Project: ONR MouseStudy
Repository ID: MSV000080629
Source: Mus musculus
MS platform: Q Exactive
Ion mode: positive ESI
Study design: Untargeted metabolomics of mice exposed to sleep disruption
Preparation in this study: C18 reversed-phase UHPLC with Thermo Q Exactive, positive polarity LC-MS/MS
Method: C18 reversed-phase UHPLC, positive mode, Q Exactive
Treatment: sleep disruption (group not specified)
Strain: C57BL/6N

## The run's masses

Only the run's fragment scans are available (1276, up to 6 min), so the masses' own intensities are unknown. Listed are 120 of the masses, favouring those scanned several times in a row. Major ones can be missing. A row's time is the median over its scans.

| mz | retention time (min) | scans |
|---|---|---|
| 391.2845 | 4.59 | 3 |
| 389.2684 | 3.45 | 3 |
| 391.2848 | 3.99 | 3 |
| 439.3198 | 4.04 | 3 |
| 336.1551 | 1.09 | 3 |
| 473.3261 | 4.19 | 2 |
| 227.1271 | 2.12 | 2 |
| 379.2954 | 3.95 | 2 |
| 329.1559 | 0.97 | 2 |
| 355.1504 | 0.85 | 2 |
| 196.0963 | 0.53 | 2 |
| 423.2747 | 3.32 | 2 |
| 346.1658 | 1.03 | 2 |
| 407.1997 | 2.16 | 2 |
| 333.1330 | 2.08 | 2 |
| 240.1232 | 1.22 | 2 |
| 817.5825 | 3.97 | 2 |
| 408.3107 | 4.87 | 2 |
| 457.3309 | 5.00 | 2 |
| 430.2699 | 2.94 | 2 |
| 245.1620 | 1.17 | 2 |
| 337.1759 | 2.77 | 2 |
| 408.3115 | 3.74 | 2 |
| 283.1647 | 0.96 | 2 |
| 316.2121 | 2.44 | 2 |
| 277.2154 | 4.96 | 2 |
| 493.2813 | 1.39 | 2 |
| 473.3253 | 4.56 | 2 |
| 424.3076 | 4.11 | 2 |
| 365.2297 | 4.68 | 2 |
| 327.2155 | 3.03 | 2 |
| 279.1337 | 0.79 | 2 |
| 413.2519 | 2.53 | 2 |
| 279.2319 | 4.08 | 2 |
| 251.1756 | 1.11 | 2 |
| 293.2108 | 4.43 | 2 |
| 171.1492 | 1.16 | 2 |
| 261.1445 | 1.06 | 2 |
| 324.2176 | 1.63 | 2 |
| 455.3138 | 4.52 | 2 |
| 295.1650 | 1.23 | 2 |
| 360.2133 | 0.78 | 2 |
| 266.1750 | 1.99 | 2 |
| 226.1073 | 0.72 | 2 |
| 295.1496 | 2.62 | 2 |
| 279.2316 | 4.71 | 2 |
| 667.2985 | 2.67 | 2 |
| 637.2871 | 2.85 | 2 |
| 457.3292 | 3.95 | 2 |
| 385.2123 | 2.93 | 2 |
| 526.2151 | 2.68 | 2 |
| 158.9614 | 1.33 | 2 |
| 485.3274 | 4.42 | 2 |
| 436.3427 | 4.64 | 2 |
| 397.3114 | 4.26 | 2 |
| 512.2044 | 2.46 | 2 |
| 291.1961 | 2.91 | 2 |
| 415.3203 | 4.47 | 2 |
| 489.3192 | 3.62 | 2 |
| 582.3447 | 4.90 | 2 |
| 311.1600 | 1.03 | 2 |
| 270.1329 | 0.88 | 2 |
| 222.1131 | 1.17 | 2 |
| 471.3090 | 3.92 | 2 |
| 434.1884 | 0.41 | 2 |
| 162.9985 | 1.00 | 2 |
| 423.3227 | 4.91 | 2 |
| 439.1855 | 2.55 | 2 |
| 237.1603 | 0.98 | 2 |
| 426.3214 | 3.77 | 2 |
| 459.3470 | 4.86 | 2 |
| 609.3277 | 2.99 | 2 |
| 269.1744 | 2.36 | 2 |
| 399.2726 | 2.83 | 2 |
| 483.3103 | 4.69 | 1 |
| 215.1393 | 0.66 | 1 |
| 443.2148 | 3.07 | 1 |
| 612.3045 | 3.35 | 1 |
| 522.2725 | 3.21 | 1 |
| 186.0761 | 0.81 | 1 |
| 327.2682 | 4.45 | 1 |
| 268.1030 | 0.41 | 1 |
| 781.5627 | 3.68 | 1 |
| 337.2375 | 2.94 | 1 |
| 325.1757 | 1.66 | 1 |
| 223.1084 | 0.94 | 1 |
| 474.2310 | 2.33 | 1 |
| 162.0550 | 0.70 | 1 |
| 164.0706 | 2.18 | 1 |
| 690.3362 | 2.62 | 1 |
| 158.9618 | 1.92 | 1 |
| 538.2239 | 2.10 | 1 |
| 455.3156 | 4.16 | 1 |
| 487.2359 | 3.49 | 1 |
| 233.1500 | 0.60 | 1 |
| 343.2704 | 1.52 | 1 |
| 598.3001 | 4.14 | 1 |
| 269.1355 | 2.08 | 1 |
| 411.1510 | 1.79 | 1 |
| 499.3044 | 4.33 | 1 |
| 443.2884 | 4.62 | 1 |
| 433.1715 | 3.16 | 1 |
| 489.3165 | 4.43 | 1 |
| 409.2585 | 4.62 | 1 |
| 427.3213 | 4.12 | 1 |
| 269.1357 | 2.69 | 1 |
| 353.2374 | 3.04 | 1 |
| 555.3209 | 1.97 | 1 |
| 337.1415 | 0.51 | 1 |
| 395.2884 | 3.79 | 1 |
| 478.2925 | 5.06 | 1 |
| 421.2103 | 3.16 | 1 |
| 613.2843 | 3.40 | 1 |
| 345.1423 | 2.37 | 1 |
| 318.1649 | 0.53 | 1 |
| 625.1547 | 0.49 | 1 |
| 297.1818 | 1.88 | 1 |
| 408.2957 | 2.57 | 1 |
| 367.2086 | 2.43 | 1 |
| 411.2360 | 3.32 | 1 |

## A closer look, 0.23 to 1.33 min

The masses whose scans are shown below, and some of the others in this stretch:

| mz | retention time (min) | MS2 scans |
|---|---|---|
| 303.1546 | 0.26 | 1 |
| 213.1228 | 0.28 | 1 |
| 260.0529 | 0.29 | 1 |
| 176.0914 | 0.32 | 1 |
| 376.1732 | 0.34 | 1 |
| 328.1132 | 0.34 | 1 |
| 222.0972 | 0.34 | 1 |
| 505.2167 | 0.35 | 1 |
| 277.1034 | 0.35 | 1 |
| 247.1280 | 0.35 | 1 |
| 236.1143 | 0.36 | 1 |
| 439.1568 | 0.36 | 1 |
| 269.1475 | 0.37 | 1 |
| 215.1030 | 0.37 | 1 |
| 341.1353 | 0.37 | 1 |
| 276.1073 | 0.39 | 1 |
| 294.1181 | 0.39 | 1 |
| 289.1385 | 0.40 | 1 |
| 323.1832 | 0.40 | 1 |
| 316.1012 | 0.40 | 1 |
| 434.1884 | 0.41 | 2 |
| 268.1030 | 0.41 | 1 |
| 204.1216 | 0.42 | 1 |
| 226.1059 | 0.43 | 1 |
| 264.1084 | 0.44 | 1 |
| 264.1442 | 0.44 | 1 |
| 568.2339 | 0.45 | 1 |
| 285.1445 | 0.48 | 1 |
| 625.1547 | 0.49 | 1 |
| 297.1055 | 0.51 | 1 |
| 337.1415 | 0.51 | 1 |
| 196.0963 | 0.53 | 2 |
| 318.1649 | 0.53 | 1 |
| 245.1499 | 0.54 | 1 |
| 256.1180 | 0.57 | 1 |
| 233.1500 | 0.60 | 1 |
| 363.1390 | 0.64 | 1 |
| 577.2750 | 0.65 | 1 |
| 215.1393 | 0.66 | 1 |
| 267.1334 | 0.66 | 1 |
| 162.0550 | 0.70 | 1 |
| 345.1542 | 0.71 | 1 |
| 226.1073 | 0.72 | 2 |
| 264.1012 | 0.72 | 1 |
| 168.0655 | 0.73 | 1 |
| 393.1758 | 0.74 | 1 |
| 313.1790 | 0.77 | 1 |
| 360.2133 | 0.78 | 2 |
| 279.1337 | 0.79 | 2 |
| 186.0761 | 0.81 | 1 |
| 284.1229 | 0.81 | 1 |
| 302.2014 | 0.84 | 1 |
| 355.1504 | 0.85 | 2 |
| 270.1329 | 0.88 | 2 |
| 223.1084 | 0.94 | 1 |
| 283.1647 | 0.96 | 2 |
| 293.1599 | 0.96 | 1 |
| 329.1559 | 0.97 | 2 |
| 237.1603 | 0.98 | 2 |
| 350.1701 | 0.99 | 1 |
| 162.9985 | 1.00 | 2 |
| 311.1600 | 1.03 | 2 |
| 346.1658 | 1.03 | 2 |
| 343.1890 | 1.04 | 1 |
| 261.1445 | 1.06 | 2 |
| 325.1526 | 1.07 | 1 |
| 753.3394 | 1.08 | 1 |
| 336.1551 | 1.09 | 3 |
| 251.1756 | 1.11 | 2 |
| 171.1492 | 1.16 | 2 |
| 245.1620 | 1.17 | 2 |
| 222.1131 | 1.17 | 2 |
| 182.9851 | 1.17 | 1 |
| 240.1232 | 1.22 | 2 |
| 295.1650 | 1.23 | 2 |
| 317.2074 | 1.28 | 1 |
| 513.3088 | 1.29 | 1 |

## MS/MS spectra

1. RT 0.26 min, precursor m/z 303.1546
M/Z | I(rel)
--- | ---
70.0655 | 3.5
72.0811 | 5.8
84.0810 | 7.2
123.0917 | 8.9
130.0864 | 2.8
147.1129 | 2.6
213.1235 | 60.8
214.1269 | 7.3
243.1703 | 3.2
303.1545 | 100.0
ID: Formula only (level 4): C13H22N2O6, [M+H]+.
Fragment ions:
- 303.1545 precursor
- 213.1235 C10H17N2O3+ loss of C3H6O3
- 147.1129 C6H15N2O2+ loss of C7H8O4
- 130.0864 C6H12NO2+ loss of C7H11NO4
- 123.0917 C7H11N2+ loss of C6H12O6
- 84.0810 C5H10N+
- 72.0811 C4H10N+
- 70.0655 C4H8N+

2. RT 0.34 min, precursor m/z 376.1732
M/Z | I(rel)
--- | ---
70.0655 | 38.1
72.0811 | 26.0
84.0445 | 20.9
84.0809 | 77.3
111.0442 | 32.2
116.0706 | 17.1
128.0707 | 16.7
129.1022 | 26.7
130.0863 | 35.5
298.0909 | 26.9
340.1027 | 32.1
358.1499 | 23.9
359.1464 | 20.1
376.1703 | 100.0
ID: [M+H]+ of C15H25N3O8; a weak lead is Leu-Asp-Glu, CC(C)CC(N)C(=O)NC(CC(=O)O)C(=O)NC(CCC(=O)O)C(=O)O or something close to it. A better scan would help confirm this.
Fragment ions:
- 376.1703 precursor
- 359.1464 C15H23N2O8+ loss of NH3
- 298.0909 C13H16NO7+
- 130.0863 C6H12NO2+
- 129.1022 C6H13N2O+
- 128.0707 C6H10NO2+
- 116.0706 C5H10NO2+
- 111.0442 C6H7O2+
- 84.0809 C5H10N+
- 84.0445 C4H6NO+
- 72.0811 C4H10N+
- 70.0655 C4H8N+
Chance of each structure for C15H25N3O8 [M+H]+:
- Leu-Asp-Glu, CC(C)CC(N)C(=O)NC(CC(=O)O)C(=O)NC(CCC(=O)O)C(=O)O 0.07
- Leu-Glu-Asp, CC(C)CC(N)C(=O)NC(CCC(=O)O)C(=O)NC(CC(=O)O)C(=O)O 0.06
- something else 0.87

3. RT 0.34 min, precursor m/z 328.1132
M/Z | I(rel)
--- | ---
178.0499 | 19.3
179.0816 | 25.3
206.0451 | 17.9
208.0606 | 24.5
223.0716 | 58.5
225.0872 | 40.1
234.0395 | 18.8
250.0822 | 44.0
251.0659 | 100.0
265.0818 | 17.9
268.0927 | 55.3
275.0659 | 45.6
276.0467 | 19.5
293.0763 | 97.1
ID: Reads as metal adduct ion.

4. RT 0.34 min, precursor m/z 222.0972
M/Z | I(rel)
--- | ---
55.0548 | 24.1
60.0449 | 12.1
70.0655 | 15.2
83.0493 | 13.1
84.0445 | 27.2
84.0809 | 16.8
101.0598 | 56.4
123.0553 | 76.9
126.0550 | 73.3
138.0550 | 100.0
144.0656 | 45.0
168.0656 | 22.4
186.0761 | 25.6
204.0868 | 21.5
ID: C8H16NO6+; most likely C8H15NO6 as [M+H]+. No structure assigned. Likely class: Organooxygen compounds.
Fragment ions:
- 204.0868 C8H14NO5+ loss of H2O
- 186.0761 C8H12NO4+ loss of 2 H2O
- 168.0656 C8H10NO3+ loss of 3 H2O
- 144.0656 C6H10NO3+ loss of C2H6O3
- 138.0550 C7H8NO2+
- 126.0550 C6H8NO2+
- 101.0598 C5H9O2+ loss of C3H7NO4
- 84.0809 C5H10N+ loss of C3H6O6
- 84.0445 C4H6NO+ loss of C4H10O5
- 83.0493 C5H7O+ loss of C3H9NO5
- 70.0655 C4H8N+ loss of C4H8O6
- 60.0449 C2H6NO+ loss of C6H10O5
- 55.0548 C4H7+ loss of C4H9NO6
Chance of each structure for C8H15NO6 [M+H]+:
- N-Acetyl-D-Mannosamine, CC(=O)NC(C=O)C(O)C(O)C(O)CO 0.11
- N-acetylglucosamine, CC(=O)NC1C(O)OC(CO)C(O)C1O 0.10
- CN(C=O)C1C(O)OC(CO)C(O)C1O 0.07
- something else 0.72

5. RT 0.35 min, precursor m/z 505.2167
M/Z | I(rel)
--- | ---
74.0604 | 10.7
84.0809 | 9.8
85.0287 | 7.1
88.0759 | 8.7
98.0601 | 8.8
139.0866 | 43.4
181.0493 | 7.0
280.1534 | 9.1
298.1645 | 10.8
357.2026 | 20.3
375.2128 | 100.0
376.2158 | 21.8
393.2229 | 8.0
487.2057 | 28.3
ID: Mass differences fit H2O to 487.2057. Small ions: 88.0759 C4H10NO+, 85.0287 C4H5O2+, 84.0809 C5H10N+, 74.0604 C3H8NO+. Candidate ion formulas, none certain: C25H33N2O9+ 0.37. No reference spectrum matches.

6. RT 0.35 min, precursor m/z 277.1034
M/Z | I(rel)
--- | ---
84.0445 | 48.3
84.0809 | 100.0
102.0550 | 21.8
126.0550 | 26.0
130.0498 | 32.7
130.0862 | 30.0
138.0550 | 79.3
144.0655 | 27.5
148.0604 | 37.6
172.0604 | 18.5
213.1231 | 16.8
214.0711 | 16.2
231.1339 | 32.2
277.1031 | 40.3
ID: [M+H]+ of C10H16N2O7; a weak lead is .gamma.-Glutamyl-L-glutamic Acid, NC(CCC(=O)NC(CCC(=O)O)C(=O)O)C(=O)O or something close to it. Likely class: Carboxylic acids and derivatives.
Fragment ions:
- 277.1031 precursor
- 214.0711 C9H12NO5+ loss of CH5NO2
- 172.0604 C7H10NO4+ loss of C3H7NO3
- 148.0604 C5H10NO4+ loss of C5H7NO3
- 144.0655 C6H10NO3+ loss of C4H7NO4
- 138.0550 C7H8NO2+ loss of C3H9NO5
- 130.0862 C6H12NO2+ loss of C4H5NO5
- 130.0498 C5H8NO3+ loss of C5H9NO4
- 126.0550 C6H8NO2+ loss of C4H9NO5
- 102.0550 C4H8NO2+ loss of C6H9NO5
- 84.0809 C5H10N+ loss of C5H7NO7
- 84.0445 C4H6NO+ loss of C6H11NO6
Chance of each structure for C10H16N2O7 [M+H]+:
- .gamma.-Glutamyl-L-glutamic Acid, NC(CCC(=O)NC(CCC(=O)O)C(=O)O)C(=O)O 0.36
- Glu-glu, NC(CCC(=O)O)C(=O)NC(CCC(=O)O)C(=O)O 0.06
- 2-[(4-amino-1-carboxy-4-oxobutyl)amino]pentanedioic acid, NC(=O)CCC(NC(CCC(=O)O)C(=O)O)C(=O)O 0.04
- something else 0.54

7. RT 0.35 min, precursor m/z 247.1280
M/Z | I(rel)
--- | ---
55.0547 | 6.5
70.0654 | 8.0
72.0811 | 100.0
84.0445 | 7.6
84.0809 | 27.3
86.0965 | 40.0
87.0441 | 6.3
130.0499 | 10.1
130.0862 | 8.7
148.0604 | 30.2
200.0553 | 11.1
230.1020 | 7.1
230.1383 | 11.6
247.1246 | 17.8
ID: C10H19N2O5+; most likely C10H18N2O5 as [M+H]+. No structure assigned. A better scan would help confirm this.
Fragment ions:
- 230.1020 C10H16NO5+ loss of NH3
- 148.0604 C5H10NO4+ loss of C5H9NO
- 130.0862 C6H12NO2+ loss of C4H7NO3
- 130.0499 C5H8NO3+ loss of C5H11NO2
- 87.0441 C4H7O2+ loss of C6H12N2O3
- 86.0965 C5H12N+ loss of C5H7NO5
- 84.0809 C5H10N+ loss of C5H9NO5
- 84.0445 C4H6NO+ loss of C6H13NO4
- 72.0811 C4H10N+ loss of C6H9NO5
- 70.0654 C4H8N+ loss of C6H11NO5
- 55.0547 C4H7+ loss of C6H12N2O5

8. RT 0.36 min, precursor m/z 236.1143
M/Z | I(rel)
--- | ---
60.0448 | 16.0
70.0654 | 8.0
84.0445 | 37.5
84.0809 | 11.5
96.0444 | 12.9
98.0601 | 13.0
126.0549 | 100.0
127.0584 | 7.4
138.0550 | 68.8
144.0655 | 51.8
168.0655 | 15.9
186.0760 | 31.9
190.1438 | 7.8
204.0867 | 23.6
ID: [M+H]+ of C9H17NO6; probably Methyl 2-acetamido-2-deoxy-glucopyranoside, COC1OC(CO)C(O)C(O)C1NC(C)=O or a near isomer. Likely class: Organooxygen compounds.
Fragment ions:
- 204.0867 C8H14NO5+ loss of CH4O
- 186.0760 C8H12NO4+
- 168.0655 C8H10NO3+
- 144.0655 C6H10NO3+ loss of C3H8O3
- 138.0550 C7H8NO2+
- 126.0549 C6H8NO2+
- 98.0601 C5H8NO+ loss of C4H10O5
- 96.0444 C5H6NO+
- 84.0809 C5H10N+ loss of C4H8O6
- 84.0445 C4H6NO+ loss of C5H12O5
- 70.0654 C4H8N+ loss of C5H10O6
- 60.0448 C2H6NO+ loss of C7H12O5
Chance of each structure for C9H17NO6 [M+H]+:
- Methyl 2-acetamido-2-deoxy-glucopyranoside, COC1OC(CO)C(O)C(O)C1NC(C)=O 0.29
- COC1OC(CO)C(O)C(NC(C)=O)C1O 0.04
- COC1OC(C(O)CO)C(O)C1NC(C)=O 0.03
- something else 0.64

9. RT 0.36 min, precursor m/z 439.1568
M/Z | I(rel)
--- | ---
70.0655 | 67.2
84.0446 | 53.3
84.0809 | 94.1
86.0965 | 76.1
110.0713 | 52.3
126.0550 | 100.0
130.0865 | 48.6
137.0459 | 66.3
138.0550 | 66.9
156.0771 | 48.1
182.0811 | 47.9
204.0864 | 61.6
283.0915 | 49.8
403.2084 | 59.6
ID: Small ions: 130.0865 C6H12NO2+, 110.0713 C5H8N3+, 86.0965 C5H12N+, 84.0809 C5H10N+, 84.0446 C4H6NO+, 70.0655 C4H8N+. Candidate ion formulas, none certain: C17H23N6O8+ 0.12. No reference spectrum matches.

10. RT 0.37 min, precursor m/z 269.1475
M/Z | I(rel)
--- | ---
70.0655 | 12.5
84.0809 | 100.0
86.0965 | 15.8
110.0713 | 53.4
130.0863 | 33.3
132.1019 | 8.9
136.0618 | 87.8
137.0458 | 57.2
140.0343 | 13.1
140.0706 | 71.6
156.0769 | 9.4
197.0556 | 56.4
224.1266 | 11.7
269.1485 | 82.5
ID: Mass differences fit CH3NO to 224.1266. Small ions: 110.0713 C5H8N3+, 86.0965 C5H12N+, 84.0809 C5H10N+, 70.0655 C4H8N+. No confident formula. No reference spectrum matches.

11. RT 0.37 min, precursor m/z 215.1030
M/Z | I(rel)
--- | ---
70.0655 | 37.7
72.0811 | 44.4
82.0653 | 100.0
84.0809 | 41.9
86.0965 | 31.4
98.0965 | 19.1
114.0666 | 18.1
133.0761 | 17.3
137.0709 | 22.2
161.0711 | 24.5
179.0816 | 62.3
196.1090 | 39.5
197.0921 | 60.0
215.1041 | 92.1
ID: C9H15N2O4+; most likely C9H14N2O4 as [M+H]+. No structure assigned.
Fragment ions:
- 215.1041 precursor
- 197.0921 C9H13N2O3+ loss of H2O
- 179.0816 C9H11N2O2+ loss of 2 H2O
- 161.0711 C9H9N2O+ loss of 3 H2O
- 137.0709 C7H9N2O+ loss of C2H6O3
- 133.0761 C8H9N2+
- 98.0965 C6H12N+ loss of C3H3NO4
- 86.0965 C5H12N+ loss of C4H3NO4
- 84.0809 C5H10N+ loss of C4H5NO4
- 82.0653 C5H8N+ loss of C4H7NO4
- 72.0811 C4H10N+ loss of C5H5NO4
- 70.0655 C4H8N+ loss of C5H7NO4

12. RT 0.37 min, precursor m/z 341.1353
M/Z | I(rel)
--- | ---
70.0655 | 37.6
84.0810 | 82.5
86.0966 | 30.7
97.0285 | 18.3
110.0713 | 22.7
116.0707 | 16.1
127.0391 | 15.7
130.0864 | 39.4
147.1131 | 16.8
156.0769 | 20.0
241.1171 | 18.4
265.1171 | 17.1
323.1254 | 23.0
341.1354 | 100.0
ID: Mass differences fit H2O to 323.1254. Candidate ion formulas, none certain: C16H17N6O3+ 0.53. The first would be C16H16N6O3 as [M+H]+. Under C16H17N6O3+: fragment formulas: 323.1254 C16H15N6O2+, 156.0769 C6H10N3O2+, 130.0864 C6H12NO2+, 127.0391 C6H7O3+, 116.0707 C5H10NO2+, 110.0713 C5H8N3+, 97.0285 C5H5O2+, 84.0810 C5H10N+, 70.0655 C4H8N+. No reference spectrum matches.

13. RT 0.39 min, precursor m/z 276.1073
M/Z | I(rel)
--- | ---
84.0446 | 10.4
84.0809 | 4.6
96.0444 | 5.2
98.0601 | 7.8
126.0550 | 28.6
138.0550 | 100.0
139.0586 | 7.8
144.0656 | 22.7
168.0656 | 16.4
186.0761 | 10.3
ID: [M+H-H2O]+ of C11H19NO8, probably N-Acetylmuramic Acid, CC(=O)NC1C(O)OC(CO)C(O)C1OC(C)C(=O)O. Likely class: Organooxygen compounds.
Fragment ions:
- 186.0761 C8H12NO4+ loss of C3H6O3
- 168.0656 C8H10NO3+ loss of C3H8O4
- 144.0656 C6H10NO3+ loss of C5H8O4
- 138.0550 C7H8NO2+ loss of C4H10O5
- 126.0550 C6H8NO2+ loss of C5H10O5
- 98.0601 C5H8NO+ loss of C6H10O6
- 96.0444 C5H6NO+ loss of C6H12O6
- 84.0809 C5H10N+ loss of C6H8O7
- 84.0446 C4H6NO+ loss of C7H12O6
Chance of each structure:
- N-Acetylmuramic Acid, CC(=O)NC1C(O)OC(CO)C(O)C1OC(C)C(=O)O as [M+H-H2O]+ 0.76
- CC(O)=NC1C2OCC(O2)C(O)C1OC(C)C(=O)O as [M+H]+ 0.13
- something else 0.11

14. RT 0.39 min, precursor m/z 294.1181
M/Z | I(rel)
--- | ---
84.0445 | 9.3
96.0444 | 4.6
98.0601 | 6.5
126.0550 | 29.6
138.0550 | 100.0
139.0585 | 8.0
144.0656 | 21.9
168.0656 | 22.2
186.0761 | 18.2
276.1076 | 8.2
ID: Appears at about the same time as scan 13, and the two masses fit one molecule, C11H19NO8, as [M+H-H2O]+ there and [M+H]+ here. [M+H]+, C11H19NO8, CC(=O)NC1C(O)OC(CO)C(O)C1OC(C)C(=O)O, N-Acetylmuramic Acid [level 2]. Belongs to Organic oxygen compounds / Organooxygen compounds.
Fragment ions:
- 276.1076 C11H18NO7+ loss of H2O
- 186.0761 C8H12NO4+ loss of C3H8O4
- 168.0656 C8H10NO3+
- 144.0656 C6H10NO3+ loss of C5H10O5
- 138.0550 C7H8NO2+
- 126.0550 C6H8NO2+ loss of C5H12O6
- 98.0601 C5H8NO+ loss of C6H12O7
- 96.0444 C5H6NO+ loss of C6H14O7
- 84.0445 C4H6NO+

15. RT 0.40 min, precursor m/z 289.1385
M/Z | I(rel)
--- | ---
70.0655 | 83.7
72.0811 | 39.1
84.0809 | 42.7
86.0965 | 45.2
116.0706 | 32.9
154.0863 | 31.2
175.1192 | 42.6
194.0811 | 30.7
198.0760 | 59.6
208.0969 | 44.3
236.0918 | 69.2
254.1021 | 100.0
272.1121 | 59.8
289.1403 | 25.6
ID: Best ion formula, uncertain: C12H21N2O6+. A better scan would help confirm this.
Fragment ions:
- 289.1403 precursor
- 272.1121 C12H18NO6+ loss of NH3
- 254.1021 C12H16NO5+ loss of H2O + NH3
- 236.0918 C12H14NO4+ loss of 2 H2O + NH3
- 208.0969 C11H14NO3+
- 198.0760 C9H12NO4+ loss of C3H9NO2
- 194.0811 C10H12NO3+
- 154.0863 C8H12NO2+ loss of C4H9NO4
- 116.0706 C5H10NO2+ loss of C7H11NO4
- 86.0965 C5H12N+
- 84.0809 C5H10N+
- 72.0811 C4H10N+
- 70.0655 C4H8N+

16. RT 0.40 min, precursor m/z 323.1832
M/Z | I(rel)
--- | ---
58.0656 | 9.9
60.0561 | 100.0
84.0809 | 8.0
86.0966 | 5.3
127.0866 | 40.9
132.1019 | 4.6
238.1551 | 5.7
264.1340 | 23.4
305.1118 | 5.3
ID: Best ion formula, uncertain: C14H23N6O3+.
Fragment ions:
- 264.1340 C13H18N3O3+ loss of CH5N3
- 238.1551 C12H20N3O2+ loss of C2H3N3O
- 132.1019 C6H14NO2+ loss of C8H9N5O
- 127.0866 C6H11N2O+ loss of C8H12N4O2
- 86.0966 C5H12N+
- 84.0809 C5H10N+
- 58.0656 C3H8N+

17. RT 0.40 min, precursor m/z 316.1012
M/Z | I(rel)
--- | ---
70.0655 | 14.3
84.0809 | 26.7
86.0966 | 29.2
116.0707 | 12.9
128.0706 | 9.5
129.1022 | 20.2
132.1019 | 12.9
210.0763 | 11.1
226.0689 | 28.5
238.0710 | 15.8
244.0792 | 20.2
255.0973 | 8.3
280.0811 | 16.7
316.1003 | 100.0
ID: C11H19NNaO8+; most likely C11H19NO8 as [M+Na]+. No structure assigned.
Fragment ions:
- 316.1003 precursor
- 244.0792 C8H15NNaO6+ loss of C3H4O2
- 238.0710 C11H12NO5+
- 226.0689 C8H13NNaO5+ loss of C3H6O3
- 210.0763 C10H12NO4+
- 132.1019 C6H14NO2+ loss of C5H5NaO6
- 128.0706 C6H10NO2+ loss of C5H9NaO6
- 116.0707 C5H10NO2+
- 86.0966 C5H12N+
- 84.0809 C5H10N+
- 70.0655 C4H8N+
Chance of each structure for C11H19NO8 [M+Na]+:
- N-Acetylmuramic Acid, CC(=O)NC1C(O)OC(CO)C(O)C1OC(C)C(=O)O 0.18
- CC(=O)N(C(=O)C(C)O)C1C(O)OC(CO)C(O)C1O (in silico) 0.03
- something else 0.79

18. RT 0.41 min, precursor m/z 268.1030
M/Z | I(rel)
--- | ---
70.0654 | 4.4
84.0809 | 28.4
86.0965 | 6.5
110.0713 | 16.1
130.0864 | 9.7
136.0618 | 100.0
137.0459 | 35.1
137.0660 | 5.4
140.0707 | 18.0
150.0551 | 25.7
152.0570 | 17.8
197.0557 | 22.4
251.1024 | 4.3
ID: [M+H]+ of C10H13N5O4, probably Adenosine, Nc1ncnc2c1ncn2C1OC(CO)C(O)C1O. Likely class: Purine nucleosides.
Fragment ions:
- 197.0557 C8H9N2O4+ loss of C2H5N3
- 152.0570 C5H6N5O+ loss of C5H8O3
- 150.0551 C8H8NO2+ loss of C2H6N4O2
- 140.0707 C7H10NO2+ loss of C3H4N4O2
- 137.0459 C5H5N4O+ loss of C5H9NO3
- 136.0618 C5H6N5+ protonated adenine
- 130.0864 C6H12NO2+ loss of C4H2N4O2
- 110.0713 C5H8N3+ loss of C5H6N2O4
- 84.0809 C5H10N+ loss of C5H4N4O4
- 70.0654 C4H8N+ loss of C6H6N4O4
Chance of each structure for C10H13N5O4 [M+H]+:
- Adenosine, Nc1ncnc2c1ncn2C1OC(CO)C(O)C1O 0.70
- something else 0.30

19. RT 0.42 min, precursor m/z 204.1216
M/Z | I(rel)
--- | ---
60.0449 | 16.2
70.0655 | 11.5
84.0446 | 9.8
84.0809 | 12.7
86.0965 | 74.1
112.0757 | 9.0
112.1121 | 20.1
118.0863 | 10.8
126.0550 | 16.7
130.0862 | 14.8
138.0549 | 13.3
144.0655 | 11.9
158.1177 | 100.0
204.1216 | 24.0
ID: Composition C9H18NO4+; not identified further. Likely class: Carboxylic acids and derivatives. A better scan would help confirm this.
Fragment ions:
- 204.1216 precursor
- 158.1177 C8H16NO2+ loss of CH2O2
- 144.0655 C6H10NO3+ loss of C3H8O
- 138.0549 C7H8NO2+
- 130.0862 C6H12NO2+ loss of C3H6O2
- 126.0550 C6H8NO2+
- 118.0863 C5H12NO2+ loss of C4H6O2
- 112.1121 C7H14N+ loss of C2H4O4
- 112.0757 C6H10NO+ loss of C3H8O3
- 86.0965 C5H12N+ loss of C4H6O4
- 84.0809 C5H10N+ loss of C4H8O4
- 84.0446 C4H6NO+ loss of C5H12O3
- 70.0655 C4H8N+ loss of C5H10O4
- 60.0449 C2H6NO+ loss of C7H12O3

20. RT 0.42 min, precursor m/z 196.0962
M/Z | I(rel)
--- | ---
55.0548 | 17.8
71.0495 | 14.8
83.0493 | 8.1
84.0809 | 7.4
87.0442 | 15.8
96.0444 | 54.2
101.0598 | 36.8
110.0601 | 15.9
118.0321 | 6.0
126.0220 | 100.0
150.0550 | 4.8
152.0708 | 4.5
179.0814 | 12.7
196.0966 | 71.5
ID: Composition C10H14NO3+; not identified further.
Fragment ions:
- 196.0966 precursor
- 152.0708 C8H10NO2+ loss of C2H4O
- 150.0550 C8H8NO2+ loss of C2H6O
- 110.0601 C6H8NO+ loss of C4H6O2
- 101.0598 C5H9O2+ loss of C5H5NO
- 96.0444 C5H6NO+ loss of C5H8O2
- 87.0442 C4H7O2+ loss of C6H7NO
- 84.0809 C5H10N+ loss of C5H4O3
- 83.0493 C5H7O+ loss of C5H7NO2
- 71.0495 C4H7O+ loss of C6H7NO2
- 55.0548 C4H7+ loss of C6H7NO3
Chance of each structure for C10H13NO3 [M+H]+:
- 5-(4-oxo-1-pyridinyl)pentanoic acid, O=C(O)CCCCn1ccc(=O)cc1 0.13
- something else 0.87

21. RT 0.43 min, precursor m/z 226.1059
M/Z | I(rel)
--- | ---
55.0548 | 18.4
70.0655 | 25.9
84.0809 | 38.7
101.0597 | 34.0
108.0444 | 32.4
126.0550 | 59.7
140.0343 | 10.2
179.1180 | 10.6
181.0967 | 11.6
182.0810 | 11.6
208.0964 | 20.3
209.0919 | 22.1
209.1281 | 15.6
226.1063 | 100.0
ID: C11H16NO4+; most likely C11H15NO4 as [M+H]+. No structure assigned.
Fragment ions:
- 226.1063 precursor
- 208.0964 C11H14NO3+ loss of H2O
- 182.0810 C9H12NO3+ loss of C2H4O
- 140.0343 C6H6NO3+ loss of C5H10O
- 126.0550 C6H8NO2+ loss of C5H8O2
- 108.0444 C6H6NO+ loss of C5H10O3
- 101.0597 C5H9O2+ loss of C6H7NO2
- 84.0809 C5H10N+ loss of C6H6O4
- 70.0655 C4H8N+ loss of C7H8O4
- 55.0548 C4H7+ loss of C7H9NO4

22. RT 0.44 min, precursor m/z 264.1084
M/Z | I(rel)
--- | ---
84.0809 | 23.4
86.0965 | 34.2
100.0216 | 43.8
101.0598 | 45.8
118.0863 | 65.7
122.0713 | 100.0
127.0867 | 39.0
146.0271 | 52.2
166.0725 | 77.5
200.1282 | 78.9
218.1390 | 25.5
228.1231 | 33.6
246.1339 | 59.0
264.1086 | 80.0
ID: Best ion formula, uncertain: C10H18NO7+. A better scan would help confirm this.

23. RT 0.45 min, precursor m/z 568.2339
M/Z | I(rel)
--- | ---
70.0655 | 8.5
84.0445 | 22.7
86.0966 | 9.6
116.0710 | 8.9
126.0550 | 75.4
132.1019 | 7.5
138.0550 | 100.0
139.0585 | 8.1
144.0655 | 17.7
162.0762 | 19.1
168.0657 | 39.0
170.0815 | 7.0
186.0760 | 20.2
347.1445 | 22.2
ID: C22H38N3O14+; most likely C22H37N3O14 as [M+H]+. No structure assigned. Likely class: Organooxygen compounds.
Fragment ions:
- 347.1445 C14H23N2O8+
- 186.0760 C8H12NO4+
- 170.0815 C8H12NO3+
- 168.0657 C8H10NO3+
- 162.0762 C6H12NO4+
- 144.0655 C6H10NO3+
- 138.0550 C7H8NO2+
- 132.1019 C6H14NO2+
- 126.0550 C6H8NO2+
- 116.0710 C5H10NO2+
- 86.0966 C5H12N+
- 84.0445 C4H6NO+
- 70.0655 C4H8N+
Chance of each structure for C22H37N3O14 [M+H]+:
- (NAG)(NAM)-A, CC(=O)NC1C(OC2C(CO)OC(O)C(NC(C)=O)C2OC(C)C(=O)NC(C)C(=O)O)OC(CO)C(O)C1O 0.11
- CC(=O)NC1C(O)OC(CO)C(OC2OC(CO)C(O)C(OC(C)C(=O)NC(C)C(=O)O)C2NC(C)=O)C1O (in silico) 0.05
- something else 0.84

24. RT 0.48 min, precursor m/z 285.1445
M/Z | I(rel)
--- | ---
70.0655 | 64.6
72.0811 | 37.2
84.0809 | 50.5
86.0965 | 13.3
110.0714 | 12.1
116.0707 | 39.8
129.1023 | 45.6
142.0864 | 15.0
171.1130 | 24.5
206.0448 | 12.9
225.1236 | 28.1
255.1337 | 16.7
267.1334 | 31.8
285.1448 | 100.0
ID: Best ion formula, uncertain: C13H21N2O5+.
Fragment ions:
- 285.1448 precursor
- 267.1334 C13H19N2O4+ loss of H2O
- 255.1337 C12H19N2O4+ loss of CH2O
- 225.1236 C11H17N2O3+ loss of C2H4O2
- 171.1130 C8H15N2O2+ loss of C5H6O3
- 142.0864 C7H12NO2+ loss of C6H9NO3
- 129.1023 C6H13N2O+ loss of C7H8O4
- 116.0707 C5H10NO2+ loss of C8H11NO3
- 86.0965 C5H12N+ loss of C8H9NO5
- 84.0809 C5H10N+
- 72.0811 C4H10N+
- 70.0655 C4H8N+

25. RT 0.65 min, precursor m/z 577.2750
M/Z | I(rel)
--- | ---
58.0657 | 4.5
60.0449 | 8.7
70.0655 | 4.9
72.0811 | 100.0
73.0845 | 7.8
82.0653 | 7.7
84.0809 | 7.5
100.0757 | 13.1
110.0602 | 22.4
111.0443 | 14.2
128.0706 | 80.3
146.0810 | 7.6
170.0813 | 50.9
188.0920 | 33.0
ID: Small ions: 146.0810 C6H12NO3+, 111.0443 C6H7O2+, 110.0602 C6H8NO+, 84.0809 C5H10N+, 82.0653 C5H8N+, 72.0811 C4H10N+, 60.0449 C2H6NO+. Candidate ion formulas, none certain: C29H41N2O10+ 0.13. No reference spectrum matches.

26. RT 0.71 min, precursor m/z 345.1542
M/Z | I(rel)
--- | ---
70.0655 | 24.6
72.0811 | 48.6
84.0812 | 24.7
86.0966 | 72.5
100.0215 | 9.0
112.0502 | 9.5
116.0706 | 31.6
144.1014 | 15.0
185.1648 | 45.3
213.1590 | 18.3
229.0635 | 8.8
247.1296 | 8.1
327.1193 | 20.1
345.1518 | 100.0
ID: Small ions: 116.0706 C5H10NO2+, 112.0502 C4H6N3O+, 86.0966 C5H12N+, 84.0812 C5H10N+, 72.0811 C4H10N+, 70.0655 C4H8N+. Candidate ion formulas, none certain: C17H21N4O4+ 0.15. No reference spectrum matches.

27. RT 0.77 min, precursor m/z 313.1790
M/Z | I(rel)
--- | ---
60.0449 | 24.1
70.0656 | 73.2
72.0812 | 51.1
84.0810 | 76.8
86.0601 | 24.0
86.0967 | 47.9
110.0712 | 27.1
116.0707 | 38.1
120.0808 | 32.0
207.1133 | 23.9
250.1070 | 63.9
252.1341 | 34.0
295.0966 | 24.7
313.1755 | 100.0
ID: Small ions: 120.0808 C8H10N+, 110.0712 C5H8N3+, 86.0967 C5H12N+, 86.0601 C4H8NO+, 84.0810 C5H10N+, 72.0812 C4H10N+, 70.0656 C4H8N+, 60.0449 C2H6NO+. No confident formula. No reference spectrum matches.

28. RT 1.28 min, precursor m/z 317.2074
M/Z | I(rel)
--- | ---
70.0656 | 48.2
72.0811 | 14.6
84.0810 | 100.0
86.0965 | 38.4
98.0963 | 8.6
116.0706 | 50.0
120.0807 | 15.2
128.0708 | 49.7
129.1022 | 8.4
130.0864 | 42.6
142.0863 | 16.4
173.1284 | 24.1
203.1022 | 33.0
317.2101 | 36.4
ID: C15H29N2O5+; most likely C15H28N2O5 as [M+H]+. No structure assigned.
Fragment ions:
- 317.2101 precursor
- 203.1022 C8H15N2O4+ loss of C7H14O
- 173.1284 C8H17N2O2+ loss of C7H12O3
- 142.0863 C7H12NO2+ loss of C8H17NO3
- 130.0864 C6H12NO2+ loss of C9H17NO3
- 129.1022 C6H13N2O+ loss of C9H16O4
- 128.0708 C6H10NO2+ loss of C9H19NO3
- 120.0807 C8H10N+
- 116.0706 C5H10NO2+
- 98.0963 C6H12N+
- 86.0965 C5H12N+
- 84.0810 C5H10N+
- 72.0811 C4H10N+
- 70.0656 C4H8N+

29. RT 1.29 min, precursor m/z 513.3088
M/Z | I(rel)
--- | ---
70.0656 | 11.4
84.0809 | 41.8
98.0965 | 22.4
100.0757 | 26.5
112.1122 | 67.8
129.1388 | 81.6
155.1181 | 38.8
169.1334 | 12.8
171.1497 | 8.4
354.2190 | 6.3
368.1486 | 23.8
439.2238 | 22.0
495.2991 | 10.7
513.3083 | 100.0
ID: Formula only (level 4): C26H37FN8O2, [M+H]+.
Fragment ions:
- 513.3083 precursor
- 495.2991 C26H36FN8O+ loss of H2O
- 439.2238 C23H28FN6O2+ loss of C3H10N2
- 368.1486 C17H17FN8O+•
- 354.2190 C21H28N3O2+ loss of C5H10FN5
- 171.1497 C9H19N2O+
- 169.1334 C9H17N2O+
- 155.1181 C8H15N2O+
- 129.1388 C7H17N2+
- 112.1122 C7H14N+
- 100.0757 C5H10NO+
- 98.0965 C6H12N+
- 84.0809 C5H10N+
- 70.0656 C4H8N+

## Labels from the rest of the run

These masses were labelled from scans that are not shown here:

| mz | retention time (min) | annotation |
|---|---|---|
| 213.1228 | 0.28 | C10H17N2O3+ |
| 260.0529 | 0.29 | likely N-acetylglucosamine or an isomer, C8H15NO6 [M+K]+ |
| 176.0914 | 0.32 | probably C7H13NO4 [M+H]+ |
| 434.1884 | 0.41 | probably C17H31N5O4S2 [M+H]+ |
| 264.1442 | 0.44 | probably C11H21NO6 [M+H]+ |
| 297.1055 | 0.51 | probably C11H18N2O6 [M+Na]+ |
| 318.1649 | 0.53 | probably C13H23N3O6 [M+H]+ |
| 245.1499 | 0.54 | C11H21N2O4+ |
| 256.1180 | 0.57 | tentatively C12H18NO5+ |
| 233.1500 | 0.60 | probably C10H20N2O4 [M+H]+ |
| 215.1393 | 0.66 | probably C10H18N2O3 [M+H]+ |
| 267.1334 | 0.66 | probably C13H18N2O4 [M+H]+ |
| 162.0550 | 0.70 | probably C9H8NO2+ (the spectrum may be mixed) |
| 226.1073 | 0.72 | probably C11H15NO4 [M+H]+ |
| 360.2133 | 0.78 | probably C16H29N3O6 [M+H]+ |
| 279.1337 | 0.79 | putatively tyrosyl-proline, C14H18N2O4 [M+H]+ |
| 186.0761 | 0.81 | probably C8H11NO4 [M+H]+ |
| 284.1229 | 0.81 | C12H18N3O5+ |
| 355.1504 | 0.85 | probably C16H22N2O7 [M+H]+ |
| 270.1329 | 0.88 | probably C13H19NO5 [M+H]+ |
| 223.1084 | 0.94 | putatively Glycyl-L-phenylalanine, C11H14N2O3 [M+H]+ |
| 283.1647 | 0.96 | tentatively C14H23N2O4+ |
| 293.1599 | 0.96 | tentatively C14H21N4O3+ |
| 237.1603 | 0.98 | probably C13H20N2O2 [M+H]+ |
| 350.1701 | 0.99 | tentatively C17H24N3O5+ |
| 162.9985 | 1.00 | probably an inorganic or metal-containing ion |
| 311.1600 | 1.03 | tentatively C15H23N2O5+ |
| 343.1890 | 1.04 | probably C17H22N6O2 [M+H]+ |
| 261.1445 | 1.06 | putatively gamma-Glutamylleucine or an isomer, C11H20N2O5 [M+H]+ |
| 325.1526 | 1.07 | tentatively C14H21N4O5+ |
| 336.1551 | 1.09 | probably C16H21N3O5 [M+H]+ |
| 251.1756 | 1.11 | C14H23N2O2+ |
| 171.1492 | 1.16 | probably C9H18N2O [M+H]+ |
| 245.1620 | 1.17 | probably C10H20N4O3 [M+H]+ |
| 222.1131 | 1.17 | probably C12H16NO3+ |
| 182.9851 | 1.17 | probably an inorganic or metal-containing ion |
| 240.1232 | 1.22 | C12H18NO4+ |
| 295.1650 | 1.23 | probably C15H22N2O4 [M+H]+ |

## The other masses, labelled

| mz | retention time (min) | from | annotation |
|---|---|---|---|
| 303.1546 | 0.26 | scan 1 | probably C13H22N2O6 [M+H]+ |
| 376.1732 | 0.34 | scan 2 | tentatively Leu-Asp-Glu or an isomer, C15H25N3O8 [M+H]+ |
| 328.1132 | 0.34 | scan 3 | probably a metal adduct ion |
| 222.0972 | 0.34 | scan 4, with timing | probably [M+H]+ of the molecule that gives 260.0529 (likely N-acetylglucosamine or an isomer) |
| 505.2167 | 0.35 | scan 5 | unknown |
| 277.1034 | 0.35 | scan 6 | tentatively .gamma.-Glutamyl-L-glutamic Acid or an isomer, C10H16N2O7 [M+H]+ |
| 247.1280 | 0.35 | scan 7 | probably C10H18N2O5 [M+H]+ |
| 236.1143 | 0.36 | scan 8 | likely Methyl 2-acetamido-2-deoxy-glucopyranoside or an isomer, C9H17NO6 [M+H]+ |
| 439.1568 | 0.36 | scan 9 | unknown |
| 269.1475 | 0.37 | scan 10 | unknown |
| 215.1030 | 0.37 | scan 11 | probably C9H14N2O4 [M+H]+ |
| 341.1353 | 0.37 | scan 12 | unknown |
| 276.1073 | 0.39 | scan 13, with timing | probably [M+H-H2O]+ of the molecule that gives 294.1181 (putatively N-Acetylmuramic Acid) |
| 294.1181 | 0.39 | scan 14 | putatively N-Acetylmuramic Acid, C11H19NO8 [M+H]+ |
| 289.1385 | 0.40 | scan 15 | tentatively C12H21N2O6+ |
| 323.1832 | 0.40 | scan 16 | tentatively C14H23N6O3+ |
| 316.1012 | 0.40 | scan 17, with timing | probably [M+Na]+ of the molecule that gives 294.1181 (putatively N-Acetylmuramic Acid) |
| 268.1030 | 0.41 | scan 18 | likely Adenosine, C10H13N5O4 [M+H]+ |
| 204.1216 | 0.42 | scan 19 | probably C9H18NO4+ |
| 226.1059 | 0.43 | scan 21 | probably C11H15NO4 [M+H]+ |
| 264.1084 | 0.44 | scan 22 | tentatively C10H18NO7+ |
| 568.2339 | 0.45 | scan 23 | probably C22H37N3O14 [M+H]+ |
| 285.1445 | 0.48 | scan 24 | tentatively C13H21N2O5+ |
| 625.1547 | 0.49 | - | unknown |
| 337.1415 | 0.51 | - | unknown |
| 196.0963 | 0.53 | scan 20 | C10H14NO3+ |
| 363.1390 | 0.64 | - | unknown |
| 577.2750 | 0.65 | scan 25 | unknown |
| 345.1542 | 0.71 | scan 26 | unknown |
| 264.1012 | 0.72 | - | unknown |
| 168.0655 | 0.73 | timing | probably [M+H-H2O]+ of the molecule that gives 186.0761 (C8H11NO4) |
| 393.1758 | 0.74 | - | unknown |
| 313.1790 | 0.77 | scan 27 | unknown |
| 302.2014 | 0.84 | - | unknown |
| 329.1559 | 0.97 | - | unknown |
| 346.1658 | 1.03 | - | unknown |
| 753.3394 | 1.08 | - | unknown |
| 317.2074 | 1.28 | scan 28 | probably C15H28N2O5 [M+H]+ |
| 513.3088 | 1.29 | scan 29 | probably C26H37FN8O2 [M+H]+ |

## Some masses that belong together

- At 0.29 min, 2 masses probably come from one molecule, likely N-acetylglucosamine or an isomer (C8H15NO6): 260.0529 [M+K]+ and 222.0972 [M+H]+.
- At 0.39 min, 3 masses probably come from one molecule, putatively N-Acetylmuramic Acid (C11H19NO8): 294.1181 [M+H]+, 316.1012 [M+Na]+ and 276.1073 [M+H-H2O]+.
- At 0.81 min, 2 masses probably come from one molecule, C8H11NO4: 186.0761 [M+H]+ and 168.0655 [M+H-H2O]+.